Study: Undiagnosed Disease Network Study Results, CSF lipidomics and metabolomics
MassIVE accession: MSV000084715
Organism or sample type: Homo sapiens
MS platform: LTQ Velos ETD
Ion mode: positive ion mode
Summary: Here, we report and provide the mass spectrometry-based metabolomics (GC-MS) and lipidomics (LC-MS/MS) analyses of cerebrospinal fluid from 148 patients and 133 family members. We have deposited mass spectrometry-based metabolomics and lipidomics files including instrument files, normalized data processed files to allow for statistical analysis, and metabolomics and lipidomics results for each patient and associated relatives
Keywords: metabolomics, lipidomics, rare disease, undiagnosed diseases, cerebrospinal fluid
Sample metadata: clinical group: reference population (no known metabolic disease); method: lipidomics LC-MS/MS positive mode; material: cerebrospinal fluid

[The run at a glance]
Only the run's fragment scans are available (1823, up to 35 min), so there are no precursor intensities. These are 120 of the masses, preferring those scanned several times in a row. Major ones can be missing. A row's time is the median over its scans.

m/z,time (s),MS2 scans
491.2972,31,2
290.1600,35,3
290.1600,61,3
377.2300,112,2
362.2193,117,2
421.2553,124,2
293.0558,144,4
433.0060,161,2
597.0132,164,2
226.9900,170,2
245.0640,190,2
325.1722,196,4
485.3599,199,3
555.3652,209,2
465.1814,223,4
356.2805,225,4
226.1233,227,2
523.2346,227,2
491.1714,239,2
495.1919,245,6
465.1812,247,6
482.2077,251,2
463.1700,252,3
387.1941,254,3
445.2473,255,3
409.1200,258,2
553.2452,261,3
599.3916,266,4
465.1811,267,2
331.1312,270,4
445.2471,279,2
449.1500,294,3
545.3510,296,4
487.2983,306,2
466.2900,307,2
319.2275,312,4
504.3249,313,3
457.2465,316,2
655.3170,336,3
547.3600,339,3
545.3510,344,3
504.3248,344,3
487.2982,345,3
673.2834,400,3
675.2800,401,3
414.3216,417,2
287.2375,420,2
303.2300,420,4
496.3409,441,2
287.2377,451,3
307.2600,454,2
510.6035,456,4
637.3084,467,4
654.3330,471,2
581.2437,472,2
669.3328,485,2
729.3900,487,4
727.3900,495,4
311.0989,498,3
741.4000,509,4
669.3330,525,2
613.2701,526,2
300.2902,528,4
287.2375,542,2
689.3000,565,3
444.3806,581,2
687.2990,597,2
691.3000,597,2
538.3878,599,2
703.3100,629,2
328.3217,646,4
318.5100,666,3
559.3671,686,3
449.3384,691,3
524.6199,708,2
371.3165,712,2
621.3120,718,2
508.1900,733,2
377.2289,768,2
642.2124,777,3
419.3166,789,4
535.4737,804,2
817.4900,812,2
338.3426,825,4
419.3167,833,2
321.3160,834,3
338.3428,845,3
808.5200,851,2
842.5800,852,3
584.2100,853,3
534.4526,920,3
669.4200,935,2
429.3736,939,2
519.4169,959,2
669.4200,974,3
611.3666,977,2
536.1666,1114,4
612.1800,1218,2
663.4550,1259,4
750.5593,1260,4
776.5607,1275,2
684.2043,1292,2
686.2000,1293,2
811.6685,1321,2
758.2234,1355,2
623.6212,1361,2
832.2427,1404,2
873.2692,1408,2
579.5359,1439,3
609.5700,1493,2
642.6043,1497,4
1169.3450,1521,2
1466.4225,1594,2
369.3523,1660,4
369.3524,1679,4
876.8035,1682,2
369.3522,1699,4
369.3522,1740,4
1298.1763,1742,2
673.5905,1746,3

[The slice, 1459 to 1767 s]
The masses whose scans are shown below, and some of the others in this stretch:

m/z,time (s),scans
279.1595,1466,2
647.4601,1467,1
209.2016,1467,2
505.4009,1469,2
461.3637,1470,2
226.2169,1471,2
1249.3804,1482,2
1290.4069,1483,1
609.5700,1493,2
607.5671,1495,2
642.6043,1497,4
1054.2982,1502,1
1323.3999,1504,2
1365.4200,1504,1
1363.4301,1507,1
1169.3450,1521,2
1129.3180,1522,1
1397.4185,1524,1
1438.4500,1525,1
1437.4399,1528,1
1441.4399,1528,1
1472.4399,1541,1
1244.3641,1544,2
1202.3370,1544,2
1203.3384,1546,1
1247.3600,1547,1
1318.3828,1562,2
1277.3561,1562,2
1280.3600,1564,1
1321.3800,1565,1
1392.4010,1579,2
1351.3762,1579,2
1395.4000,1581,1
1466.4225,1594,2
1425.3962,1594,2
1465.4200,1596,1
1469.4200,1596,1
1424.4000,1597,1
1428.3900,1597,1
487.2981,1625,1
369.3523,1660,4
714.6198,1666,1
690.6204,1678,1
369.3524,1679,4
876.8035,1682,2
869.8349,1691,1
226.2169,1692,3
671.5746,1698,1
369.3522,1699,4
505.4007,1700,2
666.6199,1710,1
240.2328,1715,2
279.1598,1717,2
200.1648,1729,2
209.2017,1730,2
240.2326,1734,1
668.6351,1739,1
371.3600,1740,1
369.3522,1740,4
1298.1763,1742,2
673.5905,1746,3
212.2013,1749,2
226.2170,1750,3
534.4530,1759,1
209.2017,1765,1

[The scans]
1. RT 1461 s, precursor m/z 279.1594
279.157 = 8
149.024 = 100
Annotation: Ion C16H23O4+, likely [M+H]+ of C16H22O4; structure open. (p = 0.85). Likely class: Benzene and substituted derivatives.
Peaks: 149.024: C8H5O3+ (C8H18O lost); 279.157: C16H23O4+ (precursor)
Possible structures for C16H22O4 [M+H]+ (probability): Dibutyl phthalate, CCCCOC(=O)c1ccccc1C(=O)OCCCC: 0.34; Diisobutyl phthalate, CC(C)COC(=O)c1ccccc1C(=O)OCC(C)C: 0.05; Octyl hydrogen phthalate, CCCCCCCCOC(=O)c1ccccc1C(=O)O: 0.05; something else: 0.56

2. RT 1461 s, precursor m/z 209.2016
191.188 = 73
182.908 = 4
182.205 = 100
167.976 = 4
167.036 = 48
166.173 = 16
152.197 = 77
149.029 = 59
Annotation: Tentative composition C13H25N2+. This scan alone may not settle the call.

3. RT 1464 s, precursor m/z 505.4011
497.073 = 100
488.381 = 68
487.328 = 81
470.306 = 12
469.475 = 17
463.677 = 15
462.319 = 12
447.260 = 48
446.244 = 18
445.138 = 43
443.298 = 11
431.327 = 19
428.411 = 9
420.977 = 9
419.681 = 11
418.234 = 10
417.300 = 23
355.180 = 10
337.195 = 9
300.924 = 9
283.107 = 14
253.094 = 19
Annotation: Tentative composition C30H53N2O4+. This scan alone may not settle the call.

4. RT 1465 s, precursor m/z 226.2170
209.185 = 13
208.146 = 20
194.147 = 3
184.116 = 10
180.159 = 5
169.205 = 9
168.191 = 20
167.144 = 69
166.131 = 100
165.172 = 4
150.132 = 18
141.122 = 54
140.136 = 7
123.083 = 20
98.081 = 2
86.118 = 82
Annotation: Neutral losses: C3H9N to 167.144. By mass alone: 167.144 C11H19O+.

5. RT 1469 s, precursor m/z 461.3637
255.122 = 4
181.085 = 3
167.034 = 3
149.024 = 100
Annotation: Ion C29H49O4+, likely [M+H]+ of C29H48O4; structure open. (p = 0.89).
Peaks: 149.024: C8H5O3+
Possible structures for C29H48O4 [M+H]+ (probability): 1-O-decyl 2-O-undecyl benzene-1,2-dicarboxylate, CCCCCCCCCCCOC(=O)c1ccccc1C(=O)OCCCCCCCCCC: 0.16; 2-henicosoxycarbonylbenzoic acid, CCCCCCCCCCCCCCCCCCCCCOC(=O)c1ccccc1C(=O)O: 0.10; 2-O-heptan-2-yl 1-O-tetradecyl benzene-1,2-dicarboxylate, CCCCCCCCCCCCCCOC(=O)c1ccccc1C(=O)OC(C)CCCCC: 0.03; something else: 0.71

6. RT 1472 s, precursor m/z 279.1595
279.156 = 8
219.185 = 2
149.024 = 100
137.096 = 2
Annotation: Tentatively Dibutyl phthalate, CCCCOC(=O)c1ccccc1C(=O)OCCCC or a related isomer (C16H22O4, [M+H]+). (p = 0.52). Likely class: Benzene and substituted derivatives.
Peaks: 149.024: C8H5O3+ (C8H18O lost)

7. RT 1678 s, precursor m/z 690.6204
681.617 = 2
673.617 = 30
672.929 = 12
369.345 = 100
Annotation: Tentative composition C47H80NO2+. Some main peaks are unassigned, so the spectrum may be mixed.

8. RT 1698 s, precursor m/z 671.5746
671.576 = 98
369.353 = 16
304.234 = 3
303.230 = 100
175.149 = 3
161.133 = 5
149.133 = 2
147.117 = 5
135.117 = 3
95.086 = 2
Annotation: A weak lead: CE 18:2, C45H76O2, [M+Na]+. (p = 0.58).
Peaks: 147.117: C11H15+; 161.133: C12H17+; 303.230: C18H32NaO2+; 369.353: C27H45+; 671.576: C45H76NaO2+ (precursor)

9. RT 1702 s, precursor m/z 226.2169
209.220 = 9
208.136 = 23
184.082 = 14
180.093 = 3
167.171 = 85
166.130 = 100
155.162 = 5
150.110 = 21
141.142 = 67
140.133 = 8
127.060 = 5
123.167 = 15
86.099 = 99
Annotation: Tentative composition C14H28NO+. This scan alone may not settle the call.

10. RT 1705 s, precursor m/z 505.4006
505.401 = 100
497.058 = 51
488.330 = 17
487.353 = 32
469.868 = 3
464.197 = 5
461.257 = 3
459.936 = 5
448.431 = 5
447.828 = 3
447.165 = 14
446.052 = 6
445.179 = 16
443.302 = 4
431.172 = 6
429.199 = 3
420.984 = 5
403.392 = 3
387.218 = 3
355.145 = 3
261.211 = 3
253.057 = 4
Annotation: Tentative composition C30H53N2O4+. This scan alone may not settle the call. Some main peaks are unassigned, so the spectrum may be mixed.

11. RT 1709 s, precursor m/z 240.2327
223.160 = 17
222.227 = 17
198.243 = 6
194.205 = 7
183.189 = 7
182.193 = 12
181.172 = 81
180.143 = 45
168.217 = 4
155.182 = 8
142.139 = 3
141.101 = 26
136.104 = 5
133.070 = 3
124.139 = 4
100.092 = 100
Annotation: Tentative composition C15H30NO+. This scan alone may not settle the call.

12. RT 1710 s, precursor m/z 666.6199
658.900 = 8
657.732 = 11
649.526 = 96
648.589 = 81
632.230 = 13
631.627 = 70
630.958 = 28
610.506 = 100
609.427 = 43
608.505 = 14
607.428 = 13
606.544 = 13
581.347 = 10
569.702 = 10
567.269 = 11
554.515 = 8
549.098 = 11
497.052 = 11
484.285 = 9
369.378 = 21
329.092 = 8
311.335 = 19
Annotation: Tentative composition C45H80NO2+. This scan alone may not settle the call. Some main peaks are unassigned, so the spectrum may be mixed.

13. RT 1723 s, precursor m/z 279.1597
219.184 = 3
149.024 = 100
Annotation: Ion C16H23O4+, likely [M+H]+ of C16H22O4; structure open. (p = 0.86).
Peaks: 149.024: C8H5O3+ (C8H18O lost)
Possible structures for C16H22O4 [M+H]+ (probability): Dibutyl phthalate, CCCCOC(=O)c1ccccc1C(=O)OCCCC: 0.35; Diisobutyl phthalate, CC(C)COC(=O)c1ccccc1C(=O)OCC(C)C: 0.06; Octyl hydrogen phthalate, CCCCCCCCOC(=O)c1ccccc1C(=O)O: 0.06; something else: 0.53

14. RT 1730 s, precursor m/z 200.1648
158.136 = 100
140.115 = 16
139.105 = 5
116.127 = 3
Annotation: Tentative composition C11H22NO2+. Some main peaks are unassigned, so the spectrum may be mixed.

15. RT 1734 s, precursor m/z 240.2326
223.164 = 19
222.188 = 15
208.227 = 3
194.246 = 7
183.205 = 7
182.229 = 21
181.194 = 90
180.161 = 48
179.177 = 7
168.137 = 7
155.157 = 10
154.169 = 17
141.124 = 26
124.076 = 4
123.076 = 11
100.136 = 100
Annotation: Tentative composition C15H30NO+. This scan alone may not settle the call.

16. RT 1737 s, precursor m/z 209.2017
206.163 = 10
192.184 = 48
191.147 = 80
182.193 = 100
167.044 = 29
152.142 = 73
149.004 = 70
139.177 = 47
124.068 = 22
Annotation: Composition C13H25N2+; not identified further. This scan alone may not settle the call.

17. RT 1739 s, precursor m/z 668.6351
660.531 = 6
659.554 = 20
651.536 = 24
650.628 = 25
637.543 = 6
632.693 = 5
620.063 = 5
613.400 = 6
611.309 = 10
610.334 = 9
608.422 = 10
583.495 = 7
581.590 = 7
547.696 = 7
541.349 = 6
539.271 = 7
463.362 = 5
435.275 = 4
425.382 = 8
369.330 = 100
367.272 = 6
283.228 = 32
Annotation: Tentative composition C45H82NO2+.

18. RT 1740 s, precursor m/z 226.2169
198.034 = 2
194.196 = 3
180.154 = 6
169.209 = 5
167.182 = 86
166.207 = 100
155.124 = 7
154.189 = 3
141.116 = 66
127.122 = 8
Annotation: Tentative composition C14H28NO+. This scan alone may not settle the call.

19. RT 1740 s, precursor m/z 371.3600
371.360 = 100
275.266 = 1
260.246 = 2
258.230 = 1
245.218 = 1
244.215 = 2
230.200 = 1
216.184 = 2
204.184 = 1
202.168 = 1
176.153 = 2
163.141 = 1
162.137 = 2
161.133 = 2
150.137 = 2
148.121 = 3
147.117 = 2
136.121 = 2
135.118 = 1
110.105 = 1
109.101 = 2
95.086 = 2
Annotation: By mass alone: 161.133 C12H17+, 147.117 C11H15+, 109.101 C8H13+, 95.086 C7H11+.

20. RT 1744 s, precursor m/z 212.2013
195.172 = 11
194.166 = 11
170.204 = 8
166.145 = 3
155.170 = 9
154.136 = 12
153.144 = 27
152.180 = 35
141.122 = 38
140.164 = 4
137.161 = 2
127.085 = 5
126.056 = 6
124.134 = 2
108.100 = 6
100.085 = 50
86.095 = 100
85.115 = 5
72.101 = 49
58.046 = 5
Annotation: Tentative composition C13H26NO+.

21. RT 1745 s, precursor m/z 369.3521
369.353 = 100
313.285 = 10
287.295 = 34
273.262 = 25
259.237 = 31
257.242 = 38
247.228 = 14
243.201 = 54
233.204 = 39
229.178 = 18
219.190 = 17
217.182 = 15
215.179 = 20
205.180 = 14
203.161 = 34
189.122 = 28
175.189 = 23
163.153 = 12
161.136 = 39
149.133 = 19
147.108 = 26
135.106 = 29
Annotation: Tentative composition C27H45+. This scan alone may not settle the call. Some main peaks are unassigned, so the spectrum may be mixed.

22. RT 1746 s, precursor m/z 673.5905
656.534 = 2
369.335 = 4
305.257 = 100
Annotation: Composition C45H78NaO2+; not identified further. This scan alone may not settle the call. Some main peaks are unassigned, so the spectrum may be mixed.

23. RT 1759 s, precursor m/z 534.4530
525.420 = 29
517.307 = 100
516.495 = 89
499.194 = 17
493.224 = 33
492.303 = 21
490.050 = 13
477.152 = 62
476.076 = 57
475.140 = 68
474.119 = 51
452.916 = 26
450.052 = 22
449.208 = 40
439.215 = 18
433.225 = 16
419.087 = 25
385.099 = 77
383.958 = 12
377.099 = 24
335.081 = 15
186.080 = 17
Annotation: Tentative composition C33H60NO4+. This scan alone may not settle the call.

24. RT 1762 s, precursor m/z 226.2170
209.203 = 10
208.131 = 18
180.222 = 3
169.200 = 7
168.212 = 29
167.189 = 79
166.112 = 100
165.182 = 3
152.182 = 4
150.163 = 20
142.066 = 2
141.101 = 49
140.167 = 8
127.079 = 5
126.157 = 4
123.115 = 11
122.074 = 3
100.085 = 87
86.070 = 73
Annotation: Tentative composition C14H28NO+. This scan alone may not settle the call.

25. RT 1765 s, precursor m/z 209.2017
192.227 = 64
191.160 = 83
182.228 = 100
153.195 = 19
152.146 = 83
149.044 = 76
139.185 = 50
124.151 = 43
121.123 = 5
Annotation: Composition C13H25N2+; not identified further. This scan alone may not settle the call.

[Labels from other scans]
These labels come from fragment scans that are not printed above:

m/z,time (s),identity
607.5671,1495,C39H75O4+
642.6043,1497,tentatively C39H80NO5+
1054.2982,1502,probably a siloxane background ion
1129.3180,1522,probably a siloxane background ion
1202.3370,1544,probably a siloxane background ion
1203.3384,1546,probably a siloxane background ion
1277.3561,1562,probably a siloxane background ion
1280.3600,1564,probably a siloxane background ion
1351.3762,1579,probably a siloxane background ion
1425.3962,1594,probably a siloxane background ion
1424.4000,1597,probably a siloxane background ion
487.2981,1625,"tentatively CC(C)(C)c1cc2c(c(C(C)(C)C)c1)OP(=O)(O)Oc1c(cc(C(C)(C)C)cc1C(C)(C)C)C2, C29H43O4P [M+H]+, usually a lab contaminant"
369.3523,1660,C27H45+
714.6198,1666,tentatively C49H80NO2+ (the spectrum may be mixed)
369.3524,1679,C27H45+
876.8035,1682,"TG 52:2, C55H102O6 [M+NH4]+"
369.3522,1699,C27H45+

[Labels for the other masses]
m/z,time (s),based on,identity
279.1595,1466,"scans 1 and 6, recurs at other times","tentatively Dibutyl phthalate or an isomer, C16H22O4 [M+H]+, usually a lab contaminant (perhaps background, or a peak's tail)"
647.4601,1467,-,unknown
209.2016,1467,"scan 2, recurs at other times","tentatively C13H25N2+ (perhaps background, or a peak's tail)"
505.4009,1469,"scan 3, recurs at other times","tentatively C30H53N2O4+ (perhaps background, or a peak's tail)"
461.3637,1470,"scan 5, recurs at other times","probably C29H48O4 [M+H]+ (perhaps background, or a peak's tail)"
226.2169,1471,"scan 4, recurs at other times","unknown (perhaps background, or a peak's tail)"
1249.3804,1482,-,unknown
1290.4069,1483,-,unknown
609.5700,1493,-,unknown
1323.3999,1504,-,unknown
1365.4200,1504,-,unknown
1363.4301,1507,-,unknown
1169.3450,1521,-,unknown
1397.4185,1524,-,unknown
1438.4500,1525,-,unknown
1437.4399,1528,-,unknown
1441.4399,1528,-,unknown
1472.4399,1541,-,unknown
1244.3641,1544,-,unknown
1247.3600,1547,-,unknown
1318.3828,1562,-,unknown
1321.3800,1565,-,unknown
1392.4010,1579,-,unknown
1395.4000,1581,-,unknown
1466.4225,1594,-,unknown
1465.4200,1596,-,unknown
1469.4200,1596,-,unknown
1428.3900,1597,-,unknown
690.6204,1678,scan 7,tentatively C47H80NO2+ (the spectrum may be mixed)
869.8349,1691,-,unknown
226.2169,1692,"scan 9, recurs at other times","tentatively C14H28NO+ (perhaps background, or a peak's tail)"
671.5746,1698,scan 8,"tentatively CE 18:2, C45H76O2 [M+Na]+"
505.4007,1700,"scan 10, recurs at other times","tentatively C30H53N2O4+ (the spectrum may be mixed) (perhaps background, or a peak's tail)"
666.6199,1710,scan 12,tentatively C45H80NO2+ (the spectrum may be mixed)
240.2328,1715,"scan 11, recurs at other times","tentatively C15H30NO+ (perhaps background, or a peak's tail)"
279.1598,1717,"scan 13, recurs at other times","probably C16H22O4 [M+H]+ (perhaps background, or a peak's tail)"
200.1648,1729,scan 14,tentatively C11H22NO2+ (the spectrum may be mixed)
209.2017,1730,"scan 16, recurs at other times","probably C13H25N2+ (perhaps background, or a peak's tail)"
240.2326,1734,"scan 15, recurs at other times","tentatively C15H30NO+ (perhaps background, or a peak's tail)"
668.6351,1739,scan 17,tentatively C45H82NO2+
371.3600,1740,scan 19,unknown
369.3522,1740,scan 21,tentatively C27H45+ (the spectrum may be mixed)
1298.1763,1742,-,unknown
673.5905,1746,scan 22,probably C45H78NaO2+ (the spectrum may be mixed)
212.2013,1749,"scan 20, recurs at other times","tentatively C13H26NO+ (perhaps background, or a peak's tail)"
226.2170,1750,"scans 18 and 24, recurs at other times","tentatively C14H28NO+ (perhaps background, or a peak's tail)"
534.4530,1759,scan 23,tentatively C33H60NO4+
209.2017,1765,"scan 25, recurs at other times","probably C13H25N2+ (perhaps background, or a peak's tail)"